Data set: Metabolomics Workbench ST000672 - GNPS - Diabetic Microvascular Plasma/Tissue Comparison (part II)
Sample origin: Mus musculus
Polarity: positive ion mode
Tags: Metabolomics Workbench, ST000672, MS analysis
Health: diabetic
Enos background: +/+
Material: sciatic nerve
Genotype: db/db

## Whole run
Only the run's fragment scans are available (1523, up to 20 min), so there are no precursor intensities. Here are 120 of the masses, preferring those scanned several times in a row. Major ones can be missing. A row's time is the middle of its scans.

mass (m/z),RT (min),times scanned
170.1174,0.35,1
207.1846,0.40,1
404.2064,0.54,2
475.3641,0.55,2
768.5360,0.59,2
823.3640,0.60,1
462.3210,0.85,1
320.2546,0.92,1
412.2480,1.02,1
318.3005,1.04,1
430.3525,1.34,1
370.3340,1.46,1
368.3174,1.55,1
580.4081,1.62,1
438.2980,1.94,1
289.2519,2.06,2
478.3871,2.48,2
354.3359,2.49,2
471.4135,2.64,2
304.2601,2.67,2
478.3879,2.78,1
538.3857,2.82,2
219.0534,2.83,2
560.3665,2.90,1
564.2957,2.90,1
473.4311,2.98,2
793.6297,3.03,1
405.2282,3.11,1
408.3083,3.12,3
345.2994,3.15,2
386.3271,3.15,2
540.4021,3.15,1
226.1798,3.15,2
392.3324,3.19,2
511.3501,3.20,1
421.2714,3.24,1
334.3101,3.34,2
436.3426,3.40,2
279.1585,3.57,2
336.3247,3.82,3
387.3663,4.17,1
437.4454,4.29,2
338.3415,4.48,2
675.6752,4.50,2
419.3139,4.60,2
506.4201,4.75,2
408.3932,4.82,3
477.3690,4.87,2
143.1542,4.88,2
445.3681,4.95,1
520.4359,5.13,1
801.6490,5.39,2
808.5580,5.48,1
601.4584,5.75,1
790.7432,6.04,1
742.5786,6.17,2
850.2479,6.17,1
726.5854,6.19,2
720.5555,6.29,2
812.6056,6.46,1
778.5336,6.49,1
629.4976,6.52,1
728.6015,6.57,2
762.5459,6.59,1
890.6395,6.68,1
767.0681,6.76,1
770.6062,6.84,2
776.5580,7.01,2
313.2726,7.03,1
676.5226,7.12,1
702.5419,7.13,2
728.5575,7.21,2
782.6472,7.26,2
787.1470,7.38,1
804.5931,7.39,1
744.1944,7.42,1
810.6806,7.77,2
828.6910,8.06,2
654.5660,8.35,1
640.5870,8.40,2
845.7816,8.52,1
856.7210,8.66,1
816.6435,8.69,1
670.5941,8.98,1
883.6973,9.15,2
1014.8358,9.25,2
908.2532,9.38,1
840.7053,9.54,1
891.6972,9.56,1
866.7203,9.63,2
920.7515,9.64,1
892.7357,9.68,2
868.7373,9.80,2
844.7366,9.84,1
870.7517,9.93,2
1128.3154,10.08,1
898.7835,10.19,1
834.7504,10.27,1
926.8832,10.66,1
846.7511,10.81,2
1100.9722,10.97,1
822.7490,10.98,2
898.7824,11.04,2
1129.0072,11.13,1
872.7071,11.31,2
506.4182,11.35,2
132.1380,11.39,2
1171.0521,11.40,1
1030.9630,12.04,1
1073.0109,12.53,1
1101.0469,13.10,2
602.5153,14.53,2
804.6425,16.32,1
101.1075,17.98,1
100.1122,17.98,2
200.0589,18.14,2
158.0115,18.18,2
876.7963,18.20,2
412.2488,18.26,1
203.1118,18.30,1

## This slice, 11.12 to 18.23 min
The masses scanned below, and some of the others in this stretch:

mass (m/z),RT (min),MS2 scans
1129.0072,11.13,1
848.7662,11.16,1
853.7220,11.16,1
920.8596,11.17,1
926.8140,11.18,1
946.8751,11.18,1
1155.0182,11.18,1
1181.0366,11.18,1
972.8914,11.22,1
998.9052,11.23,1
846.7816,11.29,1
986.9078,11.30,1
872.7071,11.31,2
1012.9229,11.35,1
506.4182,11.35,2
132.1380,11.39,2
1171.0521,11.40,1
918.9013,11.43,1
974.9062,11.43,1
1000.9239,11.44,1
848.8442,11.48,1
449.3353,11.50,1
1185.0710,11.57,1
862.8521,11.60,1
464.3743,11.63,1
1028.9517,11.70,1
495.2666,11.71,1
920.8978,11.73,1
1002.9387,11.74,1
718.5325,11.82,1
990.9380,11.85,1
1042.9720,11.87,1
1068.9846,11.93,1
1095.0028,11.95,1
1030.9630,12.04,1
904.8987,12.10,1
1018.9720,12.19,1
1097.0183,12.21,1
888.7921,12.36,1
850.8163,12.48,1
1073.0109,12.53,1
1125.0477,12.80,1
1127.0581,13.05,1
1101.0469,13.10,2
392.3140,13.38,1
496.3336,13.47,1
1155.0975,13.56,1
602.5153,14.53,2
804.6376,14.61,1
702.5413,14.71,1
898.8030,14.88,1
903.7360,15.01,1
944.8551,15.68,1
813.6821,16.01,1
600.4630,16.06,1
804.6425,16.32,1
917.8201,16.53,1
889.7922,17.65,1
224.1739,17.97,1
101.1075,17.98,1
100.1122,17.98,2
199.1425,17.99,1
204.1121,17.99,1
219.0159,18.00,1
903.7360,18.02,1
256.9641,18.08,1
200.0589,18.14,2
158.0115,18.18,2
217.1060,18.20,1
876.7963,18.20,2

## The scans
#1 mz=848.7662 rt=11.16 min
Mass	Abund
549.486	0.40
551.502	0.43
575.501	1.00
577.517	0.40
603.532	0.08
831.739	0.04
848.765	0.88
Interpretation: [M+NH4]+ of TG 50:2, C53H98O6 (rule-based lipid annotation).
Assigned peaks: 549.486: C35H65O4+; 551.502: C35H67O4+; 575.501: C37H67O4+; 577.517: C37H69O4+; 603.532: C39H71O4+; 848.765: C53H102NO6+ precursor

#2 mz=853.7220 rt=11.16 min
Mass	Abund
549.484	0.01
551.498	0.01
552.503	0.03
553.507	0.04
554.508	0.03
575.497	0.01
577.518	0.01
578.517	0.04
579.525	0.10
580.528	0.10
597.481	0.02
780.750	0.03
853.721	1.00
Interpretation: Comes out with scan 1, and the two masses fit one molecule, C53H98O6, as [M+NH4]+ there and [M+Na]+ here. So this ion is probably C53H98NaO6+.

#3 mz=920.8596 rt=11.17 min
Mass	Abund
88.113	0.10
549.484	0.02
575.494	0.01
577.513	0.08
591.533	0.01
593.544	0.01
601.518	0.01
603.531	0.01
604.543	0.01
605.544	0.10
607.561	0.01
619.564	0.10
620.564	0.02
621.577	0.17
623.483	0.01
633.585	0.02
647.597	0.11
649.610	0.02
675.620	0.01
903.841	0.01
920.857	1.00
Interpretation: Ion formula C58H114NO6+; adduct and structure open. (p = 1.00). Likely class: Glycerolipids.
Assigned peaks: 549.484: C35H65O4+; 591.533: C38H71O4+; 607.561: C39H75O4+; 619.564: C40H75O4+; 620.564: C39H74NO4+; 621.577: C40H77O4+; 633.585: C41H77O4+; 647.597: C42H79O4+; 649.610: C42H81O4+; 903.841: C58H111O6+ (loss of NH3); 920.857: C58H114NO6+ precursor

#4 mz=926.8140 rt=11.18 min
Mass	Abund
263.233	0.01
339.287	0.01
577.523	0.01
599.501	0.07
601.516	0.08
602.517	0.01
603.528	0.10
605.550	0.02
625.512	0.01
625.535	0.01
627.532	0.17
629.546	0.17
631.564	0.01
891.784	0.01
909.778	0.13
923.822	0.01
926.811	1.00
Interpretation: Ion formula C59H108NO6+; adduct and structure open. (p = 0.99). Likely class: Glycerolipids.
Assigned peaks: 599.501: C39H67O4+; 601.516: C39H69O4+; 605.550: C39H73O4+; 627.532: C41H71O4+; 629.546: C41H73O4+; 631.564: C41H75O4+; 891.784: C59H103O5+ (loss of H2O + NH3); 926.811: C59H108NO6+ precursor

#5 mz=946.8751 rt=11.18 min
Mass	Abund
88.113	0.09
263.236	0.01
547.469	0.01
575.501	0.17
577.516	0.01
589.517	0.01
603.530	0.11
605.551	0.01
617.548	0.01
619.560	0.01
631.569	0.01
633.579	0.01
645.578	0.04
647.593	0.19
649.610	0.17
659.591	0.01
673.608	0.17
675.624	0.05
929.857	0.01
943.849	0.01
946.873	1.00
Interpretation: Ion formula C60H116NO6+; adduct and structure open. (p = 1.00). Likely class: Glycerolipids.
Assigned peaks: 575.501: C37H67O4+; 577.516: C37H69O4+; 589.517: C38H69O4+; 603.530: C39H71O4+; 631.569: C41H75O4+; 645.578: C42H77O4+; 647.593: C42H79O4+; 649.610: C42H81O4+; 673.608: C44H81O4+; 675.624: C44H83O4+; 929.857: C60H113O6+ (loss of NH3); 946.873: C60H116NO6+ precursor

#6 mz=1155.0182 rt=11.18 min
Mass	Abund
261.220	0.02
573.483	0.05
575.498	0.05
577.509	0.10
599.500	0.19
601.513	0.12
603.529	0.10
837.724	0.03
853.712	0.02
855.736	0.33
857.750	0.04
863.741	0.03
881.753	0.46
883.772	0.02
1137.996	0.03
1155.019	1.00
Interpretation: Ion formula C73H136NO8+; adduct and structure open. (p = 0.99). Likely class: Glycerolipids.
Assigned peaks: 261.220: C18H29O+; 855.736: C54H97NO6+•; 881.753: C57H101O6+; 883.772: C57H103O6+; 1137.996: C73H133O8+ (loss of NH3); 1155.019: C73H136NO8+ precursor

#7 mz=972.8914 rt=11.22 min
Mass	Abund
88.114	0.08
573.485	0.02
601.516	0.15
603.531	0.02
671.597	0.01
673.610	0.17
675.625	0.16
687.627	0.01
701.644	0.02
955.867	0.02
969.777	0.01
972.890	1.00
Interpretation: Ion formula C62H118NO6+; adduct and structure open. (p = 1.00). Likely class: Glycerolipids.
Assigned peaks: 573.485: C37H65O4+; 601.516: C39H69O4+; 603.531: C39H71O4+; 673.610: C44H81O4+; 675.625: C44H83O4+; 701.644: C46H85O4+; 955.867: C62H115O6+ (loss of NH3); 972.890: C62H118NO6+ precursor

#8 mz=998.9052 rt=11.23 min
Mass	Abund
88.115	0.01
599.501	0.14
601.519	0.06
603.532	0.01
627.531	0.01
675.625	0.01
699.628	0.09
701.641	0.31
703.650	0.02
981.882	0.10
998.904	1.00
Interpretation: Lipid: TG 61:4 (C64H116O6, [M+NH4]+). Only the total of carbons and double bonds is known.
Assigned peaks: 599.501: C39H67O4+; 601.519: C39H69O4+; 603.532: C39H71O4+; 627.531: C41H71O4+; 699.628: C46H83O4+; 701.641: C46H85O4+; 981.882: C64H117O6+ (loss of NH3); 998.904: C64H120NO6+ precursor

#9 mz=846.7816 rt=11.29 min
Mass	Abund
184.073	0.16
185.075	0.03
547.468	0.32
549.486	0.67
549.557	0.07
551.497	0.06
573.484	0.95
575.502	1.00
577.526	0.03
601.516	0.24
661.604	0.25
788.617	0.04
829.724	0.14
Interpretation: Best ion formula, uncertain: C54H104NO5+. (p = 0.54).
Assigned peaks: 547.468: C35H63O4+; 549.486: C35H65O4+; 549.557: C37H73O2+; 575.502: C37H67O4+; 661.604: C42H79NO4+•

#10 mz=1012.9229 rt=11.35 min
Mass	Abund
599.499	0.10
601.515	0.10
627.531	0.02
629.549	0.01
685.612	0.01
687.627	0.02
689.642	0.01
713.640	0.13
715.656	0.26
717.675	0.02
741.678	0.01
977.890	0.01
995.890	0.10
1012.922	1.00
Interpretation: Ion formula C65H122NO6+; adduct and structure open. (p = 1.00). Likely class: Glycerolipids.
Assigned peaks: 599.499: C39H67O4+; 601.515: C39H69O4+; 627.531: C41H71O4+; 629.549: C41H73O4+; 687.627: C45H83O4+; 689.642: C45H85O4+; 713.640: C47H85O4+; 715.656: C47H87O4+; 717.675: C47H89O4+; 1012.922: C65H122NO6+ precursor

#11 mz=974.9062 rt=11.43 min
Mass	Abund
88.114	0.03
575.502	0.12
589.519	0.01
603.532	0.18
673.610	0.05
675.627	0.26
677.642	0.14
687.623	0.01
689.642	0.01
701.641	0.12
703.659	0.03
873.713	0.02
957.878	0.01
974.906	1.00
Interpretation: Ion formula C62H120NO6+; adduct and structure open. (p = 1.00). Likely class: Glycerolipids.
Assigned peaks: 575.502: C37H67O4+; 589.519: C38H69O4+; 603.532: C39H71O4+; 673.610: C44H81O4+; 675.627: C44H83O4+; 677.642: C44H85O4+; 701.641: C46H85O4+; 703.659: C46H87O4+; 957.878: C62H117O6+ (loss of NH3); 974.906: C62H120NO6+ precursor

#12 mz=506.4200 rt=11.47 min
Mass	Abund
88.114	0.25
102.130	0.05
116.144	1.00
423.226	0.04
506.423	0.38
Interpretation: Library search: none. Tentative formulas, best first: C31H56NO4+, score 0.32. Fragments with one fitting formula: 116.144 C7H18N+.

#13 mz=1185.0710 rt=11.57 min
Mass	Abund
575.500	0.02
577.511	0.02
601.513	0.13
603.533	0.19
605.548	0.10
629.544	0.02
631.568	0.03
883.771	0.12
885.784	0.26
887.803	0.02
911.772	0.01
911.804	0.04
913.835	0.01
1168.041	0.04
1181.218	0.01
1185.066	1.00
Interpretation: Best ion formula, uncertain: C75H140NO8+. The selected precursor is its M+2 isotope peak.

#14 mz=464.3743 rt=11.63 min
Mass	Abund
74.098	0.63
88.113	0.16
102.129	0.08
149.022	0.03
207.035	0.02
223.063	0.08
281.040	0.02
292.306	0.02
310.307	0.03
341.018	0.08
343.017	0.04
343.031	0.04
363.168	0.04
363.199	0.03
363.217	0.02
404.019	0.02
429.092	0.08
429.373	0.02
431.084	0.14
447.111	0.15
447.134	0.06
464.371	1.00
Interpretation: Best ion formula, uncertain: C28H50NO4+. A better scan would help confirm this.

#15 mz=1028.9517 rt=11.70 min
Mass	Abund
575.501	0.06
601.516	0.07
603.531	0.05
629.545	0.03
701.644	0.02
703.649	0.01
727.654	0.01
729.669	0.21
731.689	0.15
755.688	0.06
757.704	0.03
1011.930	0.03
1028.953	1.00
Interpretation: Ion formula C66H126NO6+; adduct and structure open. (p = 0.99). Likely class: Glycerolipids.
Assigned peaks: 575.501: C37H67O4+; 601.516: C39H69O4+; 603.531: C39H71O4+; 701.644: C46H85O4+; 727.654: C48H87O4+; 731.689: C48H91O4+; 755.688: C50H91O4+; 757.704: C50H93O4+; 1011.930: C66H123O6+ (loss of NH3); 1028.953: C66H126NO6+ precursor

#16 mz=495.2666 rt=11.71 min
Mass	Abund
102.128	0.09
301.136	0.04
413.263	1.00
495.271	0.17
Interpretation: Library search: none. Tentative formulas, best first: C29H39N2O3S+, score 0.10. Fragments with one fitting formula: 102.128 C6H16N+.

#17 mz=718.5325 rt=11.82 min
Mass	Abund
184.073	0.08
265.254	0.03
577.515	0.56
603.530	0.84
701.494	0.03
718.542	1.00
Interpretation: Ion formula C39H77NO8P+; adduct and structure open.

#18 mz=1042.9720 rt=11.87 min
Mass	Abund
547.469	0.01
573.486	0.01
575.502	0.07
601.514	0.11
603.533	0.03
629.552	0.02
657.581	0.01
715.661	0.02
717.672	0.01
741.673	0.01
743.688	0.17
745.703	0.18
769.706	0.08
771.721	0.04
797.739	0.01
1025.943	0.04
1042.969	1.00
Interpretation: Best ion formula, uncertain: C67H128NO6+.
Assigned peaks: 575.502: C37H67O4+; 601.514: C39H69O4+; 603.533: C39H71O4+; 629.552: C41H73O4+; 657.581: C43H77O4+; 715.661: C47H87O4+; 717.672: C47H89O4+; 741.673: C49H89O4+; 743.688: C49H91O4+; 745.703: C49H93O4+; 769.706: C51H93O4+; 771.721: C51H95O4+; 797.739: C53H97O4+; 1025.943: C67H125O6+ (loss of NH3); 1042.969: C67H128NO6+ precursor

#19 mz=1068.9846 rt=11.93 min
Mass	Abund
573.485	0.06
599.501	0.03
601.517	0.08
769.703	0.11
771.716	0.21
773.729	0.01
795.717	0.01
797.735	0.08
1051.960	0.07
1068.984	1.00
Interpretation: Likely formula C69H126O6 ([M+NH4]+, ion C69H130NO6+). (p = 0.98). Likely class: Glycerolipids.
Assigned peaks: 599.501: C39H67O4+; 601.517: C39H69O4+; 769.703: C51H93O4+; 771.716: C51H95O4+; 795.717: C53H95O4+; 797.735: C53H97O4+; 1051.960: C69H127O6+ (loss of NH3); 1068.984: C69H130NO6+ precursor

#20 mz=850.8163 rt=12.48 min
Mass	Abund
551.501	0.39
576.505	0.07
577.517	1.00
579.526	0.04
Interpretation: Best ion formula, uncertain: C54H108NO5+.

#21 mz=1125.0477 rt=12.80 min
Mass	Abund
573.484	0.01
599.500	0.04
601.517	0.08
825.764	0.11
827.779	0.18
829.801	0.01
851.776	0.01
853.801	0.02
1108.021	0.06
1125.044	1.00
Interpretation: Best ion formula, uncertain: C73H138NO6+.
Assigned peaks: 825.764: C55H101O4+; 827.779: C55H103O4+; 829.801: C55H105O4+; 853.801: C57H105O4+; 1108.021: C73H135O6+ (loss of NH3); 1125.044: C73H138NO6+ precursor

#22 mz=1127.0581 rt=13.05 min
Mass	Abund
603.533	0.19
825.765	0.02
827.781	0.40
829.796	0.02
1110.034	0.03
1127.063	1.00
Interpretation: Best ion formula, uncertain: C73H140NO6+.
Assigned peaks: 827.781: C55H103O4+; 829.796: C55H105O4+; 1110.034: C73H137O6+ (loss of NH3); 1127.063: C73H140NO6+ precursor

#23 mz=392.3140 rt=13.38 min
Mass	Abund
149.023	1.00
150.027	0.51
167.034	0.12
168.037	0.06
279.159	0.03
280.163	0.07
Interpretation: Best ion formula, uncertain: C24H42NO3+. The call may need more than this one scan. (p = 0.59).
Assigned peaks: 149.023: C8H5O3+

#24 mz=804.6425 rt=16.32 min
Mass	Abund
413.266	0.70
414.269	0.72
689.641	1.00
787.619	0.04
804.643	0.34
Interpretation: Best ion formula, uncertain: C45H91NO8P+. (p = 0.83) Likely class: Glycerophospholipids.

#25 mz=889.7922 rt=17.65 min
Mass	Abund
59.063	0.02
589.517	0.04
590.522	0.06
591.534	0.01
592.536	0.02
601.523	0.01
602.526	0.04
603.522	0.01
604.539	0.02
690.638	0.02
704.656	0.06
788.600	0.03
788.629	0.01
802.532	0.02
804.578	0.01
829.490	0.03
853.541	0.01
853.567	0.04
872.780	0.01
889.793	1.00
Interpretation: Best ion formula, uncertain: C55H105N2O6+. This ion alone may not settle the call. (p = 0.68).
Assigned peaks: 601.523: C39H69O4+; 603.522: C38H69NO4+•; 690.638: C44H84NO4+; 704.656: C45H86NO4+; 889.793: C55H105N2O6+ precursor

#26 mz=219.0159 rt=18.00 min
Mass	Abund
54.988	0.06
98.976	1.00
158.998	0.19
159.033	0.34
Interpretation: Probably not a sample metabolite as such: calcium adduct ion, CaC4H9N3O5+. (p = 0.62)

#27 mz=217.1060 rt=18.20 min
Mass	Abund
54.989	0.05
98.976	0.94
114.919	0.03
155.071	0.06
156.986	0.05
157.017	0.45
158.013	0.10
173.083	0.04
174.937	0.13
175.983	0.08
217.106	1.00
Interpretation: Best ion formula, uncertain: C10H17O5+. The call may need more than this one scan. Much of the strong signal is not assigned to this ion.

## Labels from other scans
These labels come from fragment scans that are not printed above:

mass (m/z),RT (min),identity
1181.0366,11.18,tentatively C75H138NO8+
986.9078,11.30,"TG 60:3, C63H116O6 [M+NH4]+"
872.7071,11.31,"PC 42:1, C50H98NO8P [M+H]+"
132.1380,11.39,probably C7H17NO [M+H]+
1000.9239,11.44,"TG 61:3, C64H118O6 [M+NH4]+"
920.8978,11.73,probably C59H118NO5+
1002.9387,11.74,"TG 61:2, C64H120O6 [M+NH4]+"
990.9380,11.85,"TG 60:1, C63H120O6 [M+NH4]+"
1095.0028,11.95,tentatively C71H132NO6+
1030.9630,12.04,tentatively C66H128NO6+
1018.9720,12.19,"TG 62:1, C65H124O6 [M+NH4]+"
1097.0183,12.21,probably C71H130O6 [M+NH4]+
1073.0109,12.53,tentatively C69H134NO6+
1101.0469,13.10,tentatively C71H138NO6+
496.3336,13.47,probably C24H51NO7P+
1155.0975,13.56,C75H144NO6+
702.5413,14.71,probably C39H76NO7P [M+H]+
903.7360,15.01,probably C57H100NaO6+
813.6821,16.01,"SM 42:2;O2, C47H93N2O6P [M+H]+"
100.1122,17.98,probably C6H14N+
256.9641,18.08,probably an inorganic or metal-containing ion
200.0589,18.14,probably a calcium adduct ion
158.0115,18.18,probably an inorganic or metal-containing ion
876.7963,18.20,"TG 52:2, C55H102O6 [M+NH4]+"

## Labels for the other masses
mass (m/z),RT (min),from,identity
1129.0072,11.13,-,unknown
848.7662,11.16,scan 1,"TG 50:2, C53H98O6 [M+NH4]+"
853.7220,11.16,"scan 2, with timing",probably [M+Na]+ of the molecule that gives 848.7662 (TG 50:2)
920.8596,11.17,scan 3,C58H114NO6+
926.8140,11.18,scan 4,C59H108NO6+
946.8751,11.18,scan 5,C60H116NO6+
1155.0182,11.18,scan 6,C73H136NO8+
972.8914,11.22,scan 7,C62H118NO6+
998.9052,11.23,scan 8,"TG 61:4, C64H116O6 [M+NH4]+"
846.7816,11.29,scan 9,tentatively C54H104NO5+
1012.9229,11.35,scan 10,C65H122NO6+
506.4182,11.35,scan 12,unknown
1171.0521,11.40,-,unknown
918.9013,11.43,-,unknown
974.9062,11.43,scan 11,C62H120NO6+
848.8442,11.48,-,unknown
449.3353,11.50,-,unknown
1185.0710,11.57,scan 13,perhaps an isotope peak of C75H140NO8+
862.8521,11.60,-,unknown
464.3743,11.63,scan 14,tentatively C28H50NO4+
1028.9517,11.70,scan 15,C66H126NO6+
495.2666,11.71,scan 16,unknown
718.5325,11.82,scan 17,probably C39H77NO8P+
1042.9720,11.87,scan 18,tentatively C67H128NO6+
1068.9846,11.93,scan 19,probably C69H126O6 [M+NH4]+
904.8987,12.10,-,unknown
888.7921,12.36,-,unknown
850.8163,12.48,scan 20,tentatively C54H108NO5+
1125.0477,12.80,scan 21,tentatively C73H138NO6+
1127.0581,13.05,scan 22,tentatively C73H140NO6+
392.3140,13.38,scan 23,tentatively C24H42NO3+
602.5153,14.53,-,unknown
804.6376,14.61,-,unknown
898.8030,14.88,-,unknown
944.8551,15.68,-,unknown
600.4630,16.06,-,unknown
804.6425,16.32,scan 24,tentatively C45H91NO8P+
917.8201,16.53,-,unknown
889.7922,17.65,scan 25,tentatively C55H105N2O6+
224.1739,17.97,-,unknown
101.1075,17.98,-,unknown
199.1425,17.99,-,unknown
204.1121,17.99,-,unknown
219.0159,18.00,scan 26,probably a calcium adduct ion
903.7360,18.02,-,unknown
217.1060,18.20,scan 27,tentatively C10H17O5+ (the spectrum may be mixed)

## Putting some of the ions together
- At 11.16 min, 2 masses probably come from one molecule, TG 50:2 (C53H98O6): 848.7662 [M+NH4]+ and 853.7220 [M+Na]+.